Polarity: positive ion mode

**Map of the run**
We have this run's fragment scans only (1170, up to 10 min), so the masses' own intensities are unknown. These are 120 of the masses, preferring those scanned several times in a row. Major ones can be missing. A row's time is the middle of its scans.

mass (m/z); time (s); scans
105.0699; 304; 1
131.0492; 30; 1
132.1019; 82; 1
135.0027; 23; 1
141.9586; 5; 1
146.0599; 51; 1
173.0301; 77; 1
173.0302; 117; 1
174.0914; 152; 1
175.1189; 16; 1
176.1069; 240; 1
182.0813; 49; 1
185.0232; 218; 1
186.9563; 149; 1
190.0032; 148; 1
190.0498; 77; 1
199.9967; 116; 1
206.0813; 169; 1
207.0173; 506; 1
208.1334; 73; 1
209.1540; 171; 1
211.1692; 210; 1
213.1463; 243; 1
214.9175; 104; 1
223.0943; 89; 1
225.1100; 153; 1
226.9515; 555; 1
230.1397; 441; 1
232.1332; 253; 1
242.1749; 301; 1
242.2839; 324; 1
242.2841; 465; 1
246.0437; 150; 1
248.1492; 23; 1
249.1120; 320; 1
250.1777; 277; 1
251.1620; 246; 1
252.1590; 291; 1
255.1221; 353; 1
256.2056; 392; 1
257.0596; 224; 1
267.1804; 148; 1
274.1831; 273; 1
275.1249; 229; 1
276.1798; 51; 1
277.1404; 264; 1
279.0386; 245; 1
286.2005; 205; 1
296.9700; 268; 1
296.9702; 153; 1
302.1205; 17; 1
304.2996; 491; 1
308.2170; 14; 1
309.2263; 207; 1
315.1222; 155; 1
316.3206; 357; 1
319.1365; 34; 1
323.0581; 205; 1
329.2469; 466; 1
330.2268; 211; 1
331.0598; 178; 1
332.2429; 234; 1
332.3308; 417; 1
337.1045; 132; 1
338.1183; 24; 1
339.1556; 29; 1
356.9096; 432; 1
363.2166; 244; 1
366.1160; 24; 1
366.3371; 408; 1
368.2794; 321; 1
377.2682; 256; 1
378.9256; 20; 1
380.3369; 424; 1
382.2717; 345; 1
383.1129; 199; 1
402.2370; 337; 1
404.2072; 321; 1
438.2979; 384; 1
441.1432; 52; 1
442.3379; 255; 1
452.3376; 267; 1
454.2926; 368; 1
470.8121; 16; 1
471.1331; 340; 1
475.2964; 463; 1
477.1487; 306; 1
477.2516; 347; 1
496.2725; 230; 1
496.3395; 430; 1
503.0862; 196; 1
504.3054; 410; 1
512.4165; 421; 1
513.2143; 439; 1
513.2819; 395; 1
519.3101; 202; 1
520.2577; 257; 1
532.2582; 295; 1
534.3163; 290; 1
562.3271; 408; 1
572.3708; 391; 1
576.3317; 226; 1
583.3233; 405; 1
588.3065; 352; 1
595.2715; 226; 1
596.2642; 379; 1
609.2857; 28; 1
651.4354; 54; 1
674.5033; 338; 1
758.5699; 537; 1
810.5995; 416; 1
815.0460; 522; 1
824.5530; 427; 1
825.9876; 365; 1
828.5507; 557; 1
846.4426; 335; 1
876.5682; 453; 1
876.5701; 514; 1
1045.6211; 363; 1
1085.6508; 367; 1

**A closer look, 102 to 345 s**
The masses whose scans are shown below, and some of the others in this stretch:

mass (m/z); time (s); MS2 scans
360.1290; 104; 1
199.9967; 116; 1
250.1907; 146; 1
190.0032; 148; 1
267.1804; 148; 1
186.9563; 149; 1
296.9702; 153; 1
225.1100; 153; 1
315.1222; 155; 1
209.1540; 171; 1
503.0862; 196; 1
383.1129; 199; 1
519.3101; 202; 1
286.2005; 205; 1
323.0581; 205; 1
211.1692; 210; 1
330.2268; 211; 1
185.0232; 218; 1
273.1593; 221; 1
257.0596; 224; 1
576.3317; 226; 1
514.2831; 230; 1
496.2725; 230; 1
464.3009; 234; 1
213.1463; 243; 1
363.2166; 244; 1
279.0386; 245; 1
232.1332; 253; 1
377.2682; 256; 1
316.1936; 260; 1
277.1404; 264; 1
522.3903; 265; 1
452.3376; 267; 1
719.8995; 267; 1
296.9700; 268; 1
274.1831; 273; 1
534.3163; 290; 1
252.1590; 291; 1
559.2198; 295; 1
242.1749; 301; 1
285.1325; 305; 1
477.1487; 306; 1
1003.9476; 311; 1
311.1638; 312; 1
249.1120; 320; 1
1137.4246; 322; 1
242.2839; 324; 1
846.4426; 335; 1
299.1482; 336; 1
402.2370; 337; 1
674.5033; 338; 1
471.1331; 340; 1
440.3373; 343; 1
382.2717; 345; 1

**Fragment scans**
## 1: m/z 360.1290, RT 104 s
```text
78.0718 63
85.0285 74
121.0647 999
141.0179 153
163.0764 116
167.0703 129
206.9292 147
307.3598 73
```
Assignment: Ion C15H22NO9+, likely [M+NH4]+ of C15H18O9; structure open. Likely class: Organooxygen compounds.
Fragment ions:
  167.0703: C9H11O3+
  141.0179: C6H5O4+
  121.0647: C8H9O+
  85.0285: C4H5O2+

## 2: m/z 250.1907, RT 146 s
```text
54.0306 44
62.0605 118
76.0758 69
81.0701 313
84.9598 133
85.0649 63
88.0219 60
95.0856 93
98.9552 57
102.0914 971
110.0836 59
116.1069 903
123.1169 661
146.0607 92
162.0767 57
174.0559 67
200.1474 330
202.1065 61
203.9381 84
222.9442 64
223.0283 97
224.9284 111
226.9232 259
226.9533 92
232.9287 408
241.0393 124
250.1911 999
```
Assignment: Candidate ion formulas, none certain: C14H24N3O+, score 0.09. Low-mass fragments fit 123.1169 C9H15+, 116.1069 C6H14NO+, 102.0914 C5H12NO+, 95.0856 C7H11+, 85.0649 C5H9O+, 81.0701 C6H9+, 76.0758 C3H10NO+, 62.0605 C2H8NO+.

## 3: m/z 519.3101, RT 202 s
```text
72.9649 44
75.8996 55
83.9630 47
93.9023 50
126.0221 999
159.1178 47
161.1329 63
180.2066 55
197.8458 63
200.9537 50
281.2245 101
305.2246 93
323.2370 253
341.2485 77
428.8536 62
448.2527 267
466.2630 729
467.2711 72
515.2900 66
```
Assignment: Ion C25H47N2O7S+, likely [M+NH4]+ of C25H43NO7S; structure open. Likely class: Steroids and steroid derivatives.
Fragment ions:
  466.2630: C25H40NO5S+ (loss of 2 H2O + NH3)
  448.2527: C25H38NO4S+
  341.2485: C23H33O2+
  161.1329: C12H17+
  159.1178: C12H15+
  126.0221: C2H8NO3S+
Ranked candidates for C25H43NO7S [M+NH4]+:
  CC(CC(=O)NCCS(=O)(=O)O)C1CCC2C3C(O)C(O)C4CC(O)CCC4(C)C3CCC12C (in silico): 0.15
  CC(CC(=O)NCCS(=O)(=O)O)C1CCC2C3C(O)CC4CC(O)CCC4(C)C3CC(O)C12C: 0.05
  other: 0.80

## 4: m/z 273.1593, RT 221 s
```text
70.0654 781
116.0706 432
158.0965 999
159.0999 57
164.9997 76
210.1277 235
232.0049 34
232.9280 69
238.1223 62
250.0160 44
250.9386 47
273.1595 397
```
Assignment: Best ion formula, uncertain: C16H21N2O2+.
Fragment ions:
  273.1595: C16H21N2O2+ (precursor)
  238.1223: C16H16NO+ (loss of H2O + NH3)
  210.1277: C15H16N+ (loss of CH5NO2)
  158.0965: C11H12N+
  116.0706: C5H10NO2+
  70.0654: C4H8N+

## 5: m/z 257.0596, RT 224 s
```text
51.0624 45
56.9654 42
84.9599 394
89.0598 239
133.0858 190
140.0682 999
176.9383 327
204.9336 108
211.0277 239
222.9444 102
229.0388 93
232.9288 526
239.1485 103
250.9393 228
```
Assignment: Low-mass fragments fit 89.0598 C4H9O2+. Possible markers: 89.0598 (polyethylene glycol unit).

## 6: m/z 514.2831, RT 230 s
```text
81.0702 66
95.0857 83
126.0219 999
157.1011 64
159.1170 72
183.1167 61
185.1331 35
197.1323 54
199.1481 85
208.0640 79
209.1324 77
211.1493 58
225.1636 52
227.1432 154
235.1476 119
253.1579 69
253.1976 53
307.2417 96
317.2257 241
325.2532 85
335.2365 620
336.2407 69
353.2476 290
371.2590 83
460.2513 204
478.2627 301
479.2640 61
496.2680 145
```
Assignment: Tentatively 7-oxo-taurodeoxycholate, CC(CCC(=O)NCCS(=O)(=O)O)C1CCC2C3C(=O)CC4CC(O)CCC4(C)C3CC(O)C12C (C26H43NO7S, [M+H]+). Likely class: Steroids and steroid derivatives.
Fragment ions:
  478.2627: C26H40NO5S+ (loss of 2 H2O)
  460.2513: C26H38NO4S+ (loss of 3 H2O)
  371.2590: C24H35O3+
  353.2476: C24H33O2+
  335.2365: C24H31O+
  325.2532: C23H33O+
  317.2257: C24H29+
  307.2417: C23H31+
  253.1976: C16H29S+
  253.1579: C18H21O+
  235.1476: C18H19+
  227.1432: C16H19O+
  225.1636: C17H21+
  209.1324: C16H17+
  208.0640: C7H14NO4S+
  199.1481: C15H19+
  197.1323: C15H17+
  183.1167: C14H15+
  159.1170: C12H15+
  157.1011: C12H13+
  126.0219: C2H8NO3S+
  95.0857: C7H11+
  81.0702: C6H9+
Ranked candidates for C26H43NO7S [M+H]+:
  7-oxo-taurodeoxycholate, CC(CCC(=O)NCCS(=O)(=O)O)C1CCC2C3C(=O)CC4CC(O)CCC4(C)C3CC(O)C12C: 0.68
  other: 0.32

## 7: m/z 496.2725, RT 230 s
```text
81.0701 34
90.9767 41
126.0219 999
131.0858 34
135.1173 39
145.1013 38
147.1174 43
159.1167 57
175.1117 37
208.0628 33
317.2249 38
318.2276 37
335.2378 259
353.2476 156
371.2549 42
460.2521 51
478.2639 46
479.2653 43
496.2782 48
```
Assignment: Comes out with scan 6, and the two masses fit one molecule, C26H43NO7S, as [M+H]+ there and [M+H-H2O]+ here. That would make the ion C26H42NO6S+.
Fragment ions:
  496.2782: C26H42NO6S+ (precursor)
  478.2639: C26H40NO5S+ (loss of H2O)
  460.2521: C26H38NO4S+ (loss of 2 H2O)
  353.2476: C24H33O2+
  335.2378: C24H31O+
  175.1117: C12H15O+
  159.1167: C12H15+
  147.1174: C11H15+
  145.1013: C11H13+
  135.1173: C10H15+
  131.0858: C10H11+
  126.0219: C2H8NO3S+
  81.0701: C6H9+

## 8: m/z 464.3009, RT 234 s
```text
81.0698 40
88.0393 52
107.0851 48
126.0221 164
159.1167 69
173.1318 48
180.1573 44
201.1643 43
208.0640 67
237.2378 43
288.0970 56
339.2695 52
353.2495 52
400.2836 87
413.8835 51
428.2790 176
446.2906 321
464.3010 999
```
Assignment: Ion formula C26H42NO6+; adduct and structure open.
Fragment ions:
  464.3010: C26H42NO6+ (precursor)
  446.2906: C26H40NO5+ (loss of H2O)
  428.2790: C26H38NO4+ (loss of 2 H2O)
  400.2836: C25H38NO3+ (loss of CH2O2 + H2O)
  339.2695: C24H35O+
  201.1643: C15H21+
  173.1318: C13H17+
  159.1167: C12H15+
  107.0851: C8H11+
  88.0393: C3H6NO2+
  81.0698: C6H9+
Ranked candidates for C26H41NO6 [M+H]+:
  7-oxo-glycodeoxycholate, CC(CCC(=O)NCC(=O)O)C1CCC2C3C(=O)CC4CC(O)CCC4(C)C3CC(O)C12C: 0.32
  other: 0.68

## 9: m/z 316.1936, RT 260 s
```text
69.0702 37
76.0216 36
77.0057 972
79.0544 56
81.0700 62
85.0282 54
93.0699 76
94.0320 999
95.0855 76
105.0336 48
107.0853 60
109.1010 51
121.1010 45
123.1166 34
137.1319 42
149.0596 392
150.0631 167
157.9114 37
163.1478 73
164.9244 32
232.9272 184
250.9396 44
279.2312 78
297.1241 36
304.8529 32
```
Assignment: Ion formula C16H30NO3S+; adduct and structure open.
Fragment ions:
  163.1478: C12H19+
  149.0596: C9H9O2+
  137.1319: C10H17+
  121.1010: C9H13+
  109.1010: C8H13+
  107.0853: C8H11+
  105.0336: C7H5O+
  95.0855: C7H11+
  94.0320: C2H8NOS+
  93.0699: C7H9+
  85.0282: C4H5O2+
  81.0700: C6H9+
  79.0544: C6H7+
  77.0057: C2H5OS+

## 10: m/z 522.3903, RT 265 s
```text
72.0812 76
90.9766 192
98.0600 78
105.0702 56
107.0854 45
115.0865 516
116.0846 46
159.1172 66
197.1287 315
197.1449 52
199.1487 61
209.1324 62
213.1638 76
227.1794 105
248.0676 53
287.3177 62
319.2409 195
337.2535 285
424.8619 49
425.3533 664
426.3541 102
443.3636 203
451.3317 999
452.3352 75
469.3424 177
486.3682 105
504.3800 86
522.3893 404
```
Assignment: Ion C29H52N3O5+, likely [M+H]+ of C29H51N3O5; structure open. Likely class: Steroids and steroid derivatives.
Fragment ions:
  522.3893: C29H52N3O5+ (precursor)
  504.3800: C29H50N3O4+ (loss of H2O)
  486.3682: C29H48N3O3+ (loss of 2 H2O)
  469.3424: C29H45N2O3+ (loss of 2 H2O + NH3)
  451.3317: C29H43N2O2+
  443.3636: C28H47N2O2+ (loss of CH5NO3)
  425.3533: C28H45N2O+
  227.1794: C17H23+
  213.1638: C16H21+
  209.1324: C16H17+
  199.1487: C15H19+
  197.1287: C10H17N2O2+
  159.1172: C12H15+
  115.0865: C5H11N2O+
  107.0854: C8H11+
  105.0702: C8H9+
  98.0600: C5H8NO+
  72.0812: C4H10N+
Ranked candidates for C29H51N3O5 [M+H]+:
  CC(CCC(=O)NCCCCNC(N)=O)C1CCC2C3C(O)C(O)C4CC(O)CCC4(C)C3CCC12C: 0.16
  CC(CCC(=O)NCCCCNC(N)=O)C1C(O)CC2C3C(O)CC4CC(O)CCC4(C)C3CCC21C (in silico): 0.04
  other: 0.80

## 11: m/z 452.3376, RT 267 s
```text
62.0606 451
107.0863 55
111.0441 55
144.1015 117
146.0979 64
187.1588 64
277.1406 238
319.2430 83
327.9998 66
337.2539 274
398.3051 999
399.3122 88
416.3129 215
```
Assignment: Ion C26H46NO5+, likely [M+H]+ of C26H45NO5; structure open. Likely class: Steroids and steroid derivatives.
Fragment ions:
  398.3051: C26H40NO2+ (loss of 3 H2O)
  337.2539: C24H33O+
  319.2430: C24H31+
  144.1015: C7H14NO2+
  111.0441: C6H7O2+
  107.0863: C8H11+
  62.0606: C2H8NO+

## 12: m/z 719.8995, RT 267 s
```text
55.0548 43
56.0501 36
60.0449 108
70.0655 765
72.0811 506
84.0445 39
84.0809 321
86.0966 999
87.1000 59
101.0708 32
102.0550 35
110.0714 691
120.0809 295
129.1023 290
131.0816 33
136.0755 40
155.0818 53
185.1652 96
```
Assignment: Low-mass fragments fit 155.0818 C7H11N2O2+, 129.1023 C6H13N2O+, 120.0809 C8H10N+, 110.0714 C5H8N3+, 86.0966 C5H12N+, 84.0809 C5H10N+, 72.0811 C4H10N+, 70.0655 C4H8N+, 60.0449 C2H6NO+. Possible markers: 120.0809 (phenylalanine immonium), 110.0714 (histidine immonium), 86.0966 (leucine or isoleucine immonium).

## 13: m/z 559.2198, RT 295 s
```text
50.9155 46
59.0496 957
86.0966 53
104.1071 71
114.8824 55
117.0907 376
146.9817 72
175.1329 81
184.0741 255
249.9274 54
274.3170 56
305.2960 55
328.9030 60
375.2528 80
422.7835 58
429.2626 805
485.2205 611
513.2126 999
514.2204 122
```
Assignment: Precursor loses C2H2O3 to 485.2205. Low-mass fragments fit 117.0907 C6H13O2+, 104.1071 C5H14NO+, 86.0966 C5H12N+, 59.0496 C3H7O+.

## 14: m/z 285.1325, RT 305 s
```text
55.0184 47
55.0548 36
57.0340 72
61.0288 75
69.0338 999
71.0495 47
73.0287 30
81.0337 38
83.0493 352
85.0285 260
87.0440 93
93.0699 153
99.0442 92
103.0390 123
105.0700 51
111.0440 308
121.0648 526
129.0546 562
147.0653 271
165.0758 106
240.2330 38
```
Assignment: Ion C14H21O6+, likely [M+H]+ of C14H20O6; structure open.
Fragment ions:
  165.0758: C6H13O5+
  147.0653: C6H11O4+
  129.0546: C6H9O3+
  121.0648: C8H9O+
  111.0440: C6H7O2+
  105.0700: C8H9+
  103.0390: C4H7O3+
  99.0442: C5H7O2+
  93.0699: C7H9+
  87.0440: C4H7O2+
  85.0285: C4H5O2+
  83.0493: C5H7O+
  71.0495: C4H7O+
  69.0338: C4H5O+
  61.0288: C2H5O2+
  57.0340: C3H5O+
  55.0184: C3H3O+
Ranked candidates for C14H20O6 [M+H]+:
  Cc1ccc(C2OCC(O)C(C(O)C(O)CO)O2)cc1: 0.11
  Cc1ccc(C2OC(CO)C(O)C(C(O)CO)O2)cc1: 0.09
  OCC(O)C1OCc2ccccc2COC1C(O)CO: 0.06
  other: 0.74

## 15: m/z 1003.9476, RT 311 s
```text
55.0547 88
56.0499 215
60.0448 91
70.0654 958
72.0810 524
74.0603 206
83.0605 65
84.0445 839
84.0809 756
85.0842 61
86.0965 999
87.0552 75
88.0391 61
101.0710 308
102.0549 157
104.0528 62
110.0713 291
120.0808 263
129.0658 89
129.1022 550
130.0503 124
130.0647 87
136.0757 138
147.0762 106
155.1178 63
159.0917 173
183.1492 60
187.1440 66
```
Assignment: Low-mass fragments fit 159.0917 C10H11N2+, 155.1178 C8H15N2O+, 147.0762 C5H11N2O3+, 136.0757 C8H10NO+, 130.0647 C9H8N+, 130.0503 C5H8NO3+, 129.1022 C6H13N2O+, 129.0658 C5H9N2O2+, 120.0808 C8H10N+, 110.0713 C5H8N3+, 102.0549 C4H8NO2+, 101.0710 C4H9N2O+, 88.0391 C3H6NO2+, 87.0552 C3H7N2O+, 86.0965 C5H12N+, 84.0809 C5H10N+, 84.0445 C4H6NO+, 83.0605 C4H7N2+, 74.0603 C3H8NO+, 72.0810 C4H10N+, 70.0654 C4H8N+, 60.0448 C2H6NO+, 56.0499 C3H6N+, 55.0547 C4H7+. Possible markers: 159.0917 (tryptophan immonium), 120.0808 (phenylalanine immonium), 110.0713 (histidine immonium).

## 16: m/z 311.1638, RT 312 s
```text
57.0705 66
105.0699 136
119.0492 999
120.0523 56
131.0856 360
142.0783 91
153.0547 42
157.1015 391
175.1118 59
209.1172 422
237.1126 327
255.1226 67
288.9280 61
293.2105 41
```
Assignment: Best ion formula, uncertain: C20H23O3+.
Fragment ions:
  209.1172: C12H17O3+
  175.1118: C12H15O+
  157.1015: C12H13+
  153.0547: C8H9O3+
  131.0856: C10H11+
  119.0492: C8H7O+
  105.0699: C8H9+
  57.0705: C4H9+

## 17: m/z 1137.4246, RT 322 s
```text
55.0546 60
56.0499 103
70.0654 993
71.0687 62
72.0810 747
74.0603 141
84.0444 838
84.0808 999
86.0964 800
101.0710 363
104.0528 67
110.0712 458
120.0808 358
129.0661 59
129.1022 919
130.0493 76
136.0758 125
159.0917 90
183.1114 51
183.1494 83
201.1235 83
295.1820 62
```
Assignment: Low-mass fragments fit 159.0917 C10H11N2+, 136.0758 C8H10NO+, 130.0493 C5H8NO3+, 129.1022 C6H13N2O+, 129.0661 C5H9N2O2+, 120.0808 C8H10N+, 110.0712 C5H8N3+, 101.0710 C4H9N2O+, 86.0964 C5H12N+, 84.0808 C5H10N+, 84.0444 C4H6NO+, 74.0603 C3H8NO+, 72.0810 C4H10N+, 70.0654 C4H8N+, 56.0499 C3H6N+, 55.0546 C4H7+. Possible markers: 120.0808 (phenylalanine immonium), 110.0712 (histidine immonium), 86.0964 (leucine or isoleucine immonium).

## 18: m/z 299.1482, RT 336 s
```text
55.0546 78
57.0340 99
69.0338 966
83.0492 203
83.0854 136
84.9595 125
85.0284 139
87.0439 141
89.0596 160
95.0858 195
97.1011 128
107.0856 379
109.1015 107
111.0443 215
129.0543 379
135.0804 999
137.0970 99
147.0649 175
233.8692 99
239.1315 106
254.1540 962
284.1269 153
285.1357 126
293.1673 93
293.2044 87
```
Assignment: Ion C15H23O6+, likely [M+H]+ of C15H22O6; structure open.
Fragment ions:
  147.0649: C6H11O4+
  137.0970: C9H13O+
  135.0804: C9H11O+
  129.0543: C6H9O3+
  111.0443: C6H7O2+
  109.1015: C8H13+
  107.0856: C8H11+
  97.1011: C7H13+
  95.0858: C7H11+
  89.0596: C4H9O2+
  87.0439: C4H7O2+
  85.0284: C4H5O2+
  83.0854: C6H11+
  83.0492: C5H7O+
  69.0338: C4H5O+
  57.0340: C3H5O+
  55.0546: C4H7+
Ranked candidates for C15H22O6 [M+H]+:
  Cc1ccc(C2OCC(O)C(C(O)C(O)CO)O2)cc1C: 0.14
  Cc1ccc(C2OC(CO)C(O)C(C(O)CO)O2)cc1C: 0.11
  Cc1ccc(C2OCC(O)C(C(O)C(O)CO)O2)c(C)c1: 0.05
  other: 0.70

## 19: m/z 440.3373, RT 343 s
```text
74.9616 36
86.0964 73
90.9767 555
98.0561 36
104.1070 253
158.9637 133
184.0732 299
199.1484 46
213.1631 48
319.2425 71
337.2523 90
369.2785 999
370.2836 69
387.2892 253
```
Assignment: Ion formula C25H46NO5+; adduct and structure open. Likely class: Steroids and steroid derivatives.
Fragment ions:
  387.2892: C25H39O3+ (loss of 2 H2O + NH3)
  369.2785: C25H37O2+
  337.2523: C24H33O+
  213.1631: C16H21+
  199.1484: C15H19+

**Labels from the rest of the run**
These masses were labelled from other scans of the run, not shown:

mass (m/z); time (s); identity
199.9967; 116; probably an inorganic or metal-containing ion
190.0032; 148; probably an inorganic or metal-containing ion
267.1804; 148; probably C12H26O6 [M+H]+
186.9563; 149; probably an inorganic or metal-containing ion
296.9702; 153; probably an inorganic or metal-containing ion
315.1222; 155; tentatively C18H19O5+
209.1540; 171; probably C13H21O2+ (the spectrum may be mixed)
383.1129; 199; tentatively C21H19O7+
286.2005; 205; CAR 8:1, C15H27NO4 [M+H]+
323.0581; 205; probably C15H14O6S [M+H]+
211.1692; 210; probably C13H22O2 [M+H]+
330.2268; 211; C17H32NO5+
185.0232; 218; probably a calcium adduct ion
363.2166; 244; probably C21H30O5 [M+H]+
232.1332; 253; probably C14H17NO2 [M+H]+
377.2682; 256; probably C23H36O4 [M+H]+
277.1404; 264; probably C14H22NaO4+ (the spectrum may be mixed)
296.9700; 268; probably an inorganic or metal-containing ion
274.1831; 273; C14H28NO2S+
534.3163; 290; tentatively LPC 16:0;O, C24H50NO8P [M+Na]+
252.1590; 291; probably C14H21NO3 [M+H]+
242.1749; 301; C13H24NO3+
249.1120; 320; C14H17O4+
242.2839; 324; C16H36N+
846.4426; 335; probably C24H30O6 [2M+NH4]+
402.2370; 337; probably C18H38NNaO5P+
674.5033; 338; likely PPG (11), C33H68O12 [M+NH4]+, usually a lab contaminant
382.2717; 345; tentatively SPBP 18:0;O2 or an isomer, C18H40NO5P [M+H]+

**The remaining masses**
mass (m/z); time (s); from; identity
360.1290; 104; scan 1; probably C15H18O9 [M+NH4]+
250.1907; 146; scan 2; unassigned
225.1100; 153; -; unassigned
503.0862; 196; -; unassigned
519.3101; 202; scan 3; probably C25H43NO7S [M+NH4]+
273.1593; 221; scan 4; tentatively C16H21N2O2+
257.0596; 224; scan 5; unassigned
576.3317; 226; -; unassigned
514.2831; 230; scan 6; tentatively 7-oxo-taurodeoxycholate, C26H43NO7S [M+H]+
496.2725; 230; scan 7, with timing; probably [M+H-H2O]+ of the molecule that gives 514.2831 (tentatively 7-oxo-taurodeoxycholate)
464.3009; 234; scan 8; C26H42NO6+
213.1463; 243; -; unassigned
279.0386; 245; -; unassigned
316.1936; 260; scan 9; C16H30NO3S+
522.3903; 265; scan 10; probably C29H51N3O5 [M+H]+
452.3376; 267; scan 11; probably C26H45NO5 [M+H]+
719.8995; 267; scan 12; unassigned
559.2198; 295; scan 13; unassigned
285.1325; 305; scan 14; probably C14H20O6 [M+H]+
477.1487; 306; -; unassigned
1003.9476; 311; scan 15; unassigned
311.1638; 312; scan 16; tentatively C20H23O3+
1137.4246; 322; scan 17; unassigned
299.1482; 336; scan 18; probably C15H22O6 [M+H]+
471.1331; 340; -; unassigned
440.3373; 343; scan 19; C25H46NO5+

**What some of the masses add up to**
- At 230 s, 2 masses probably come from one molecule, tentatively 7-oxo-taurodeoxycholate (C26H43NO7S): 514.2831 [M+H]+ and 496.2725 [M+H-H2O]+.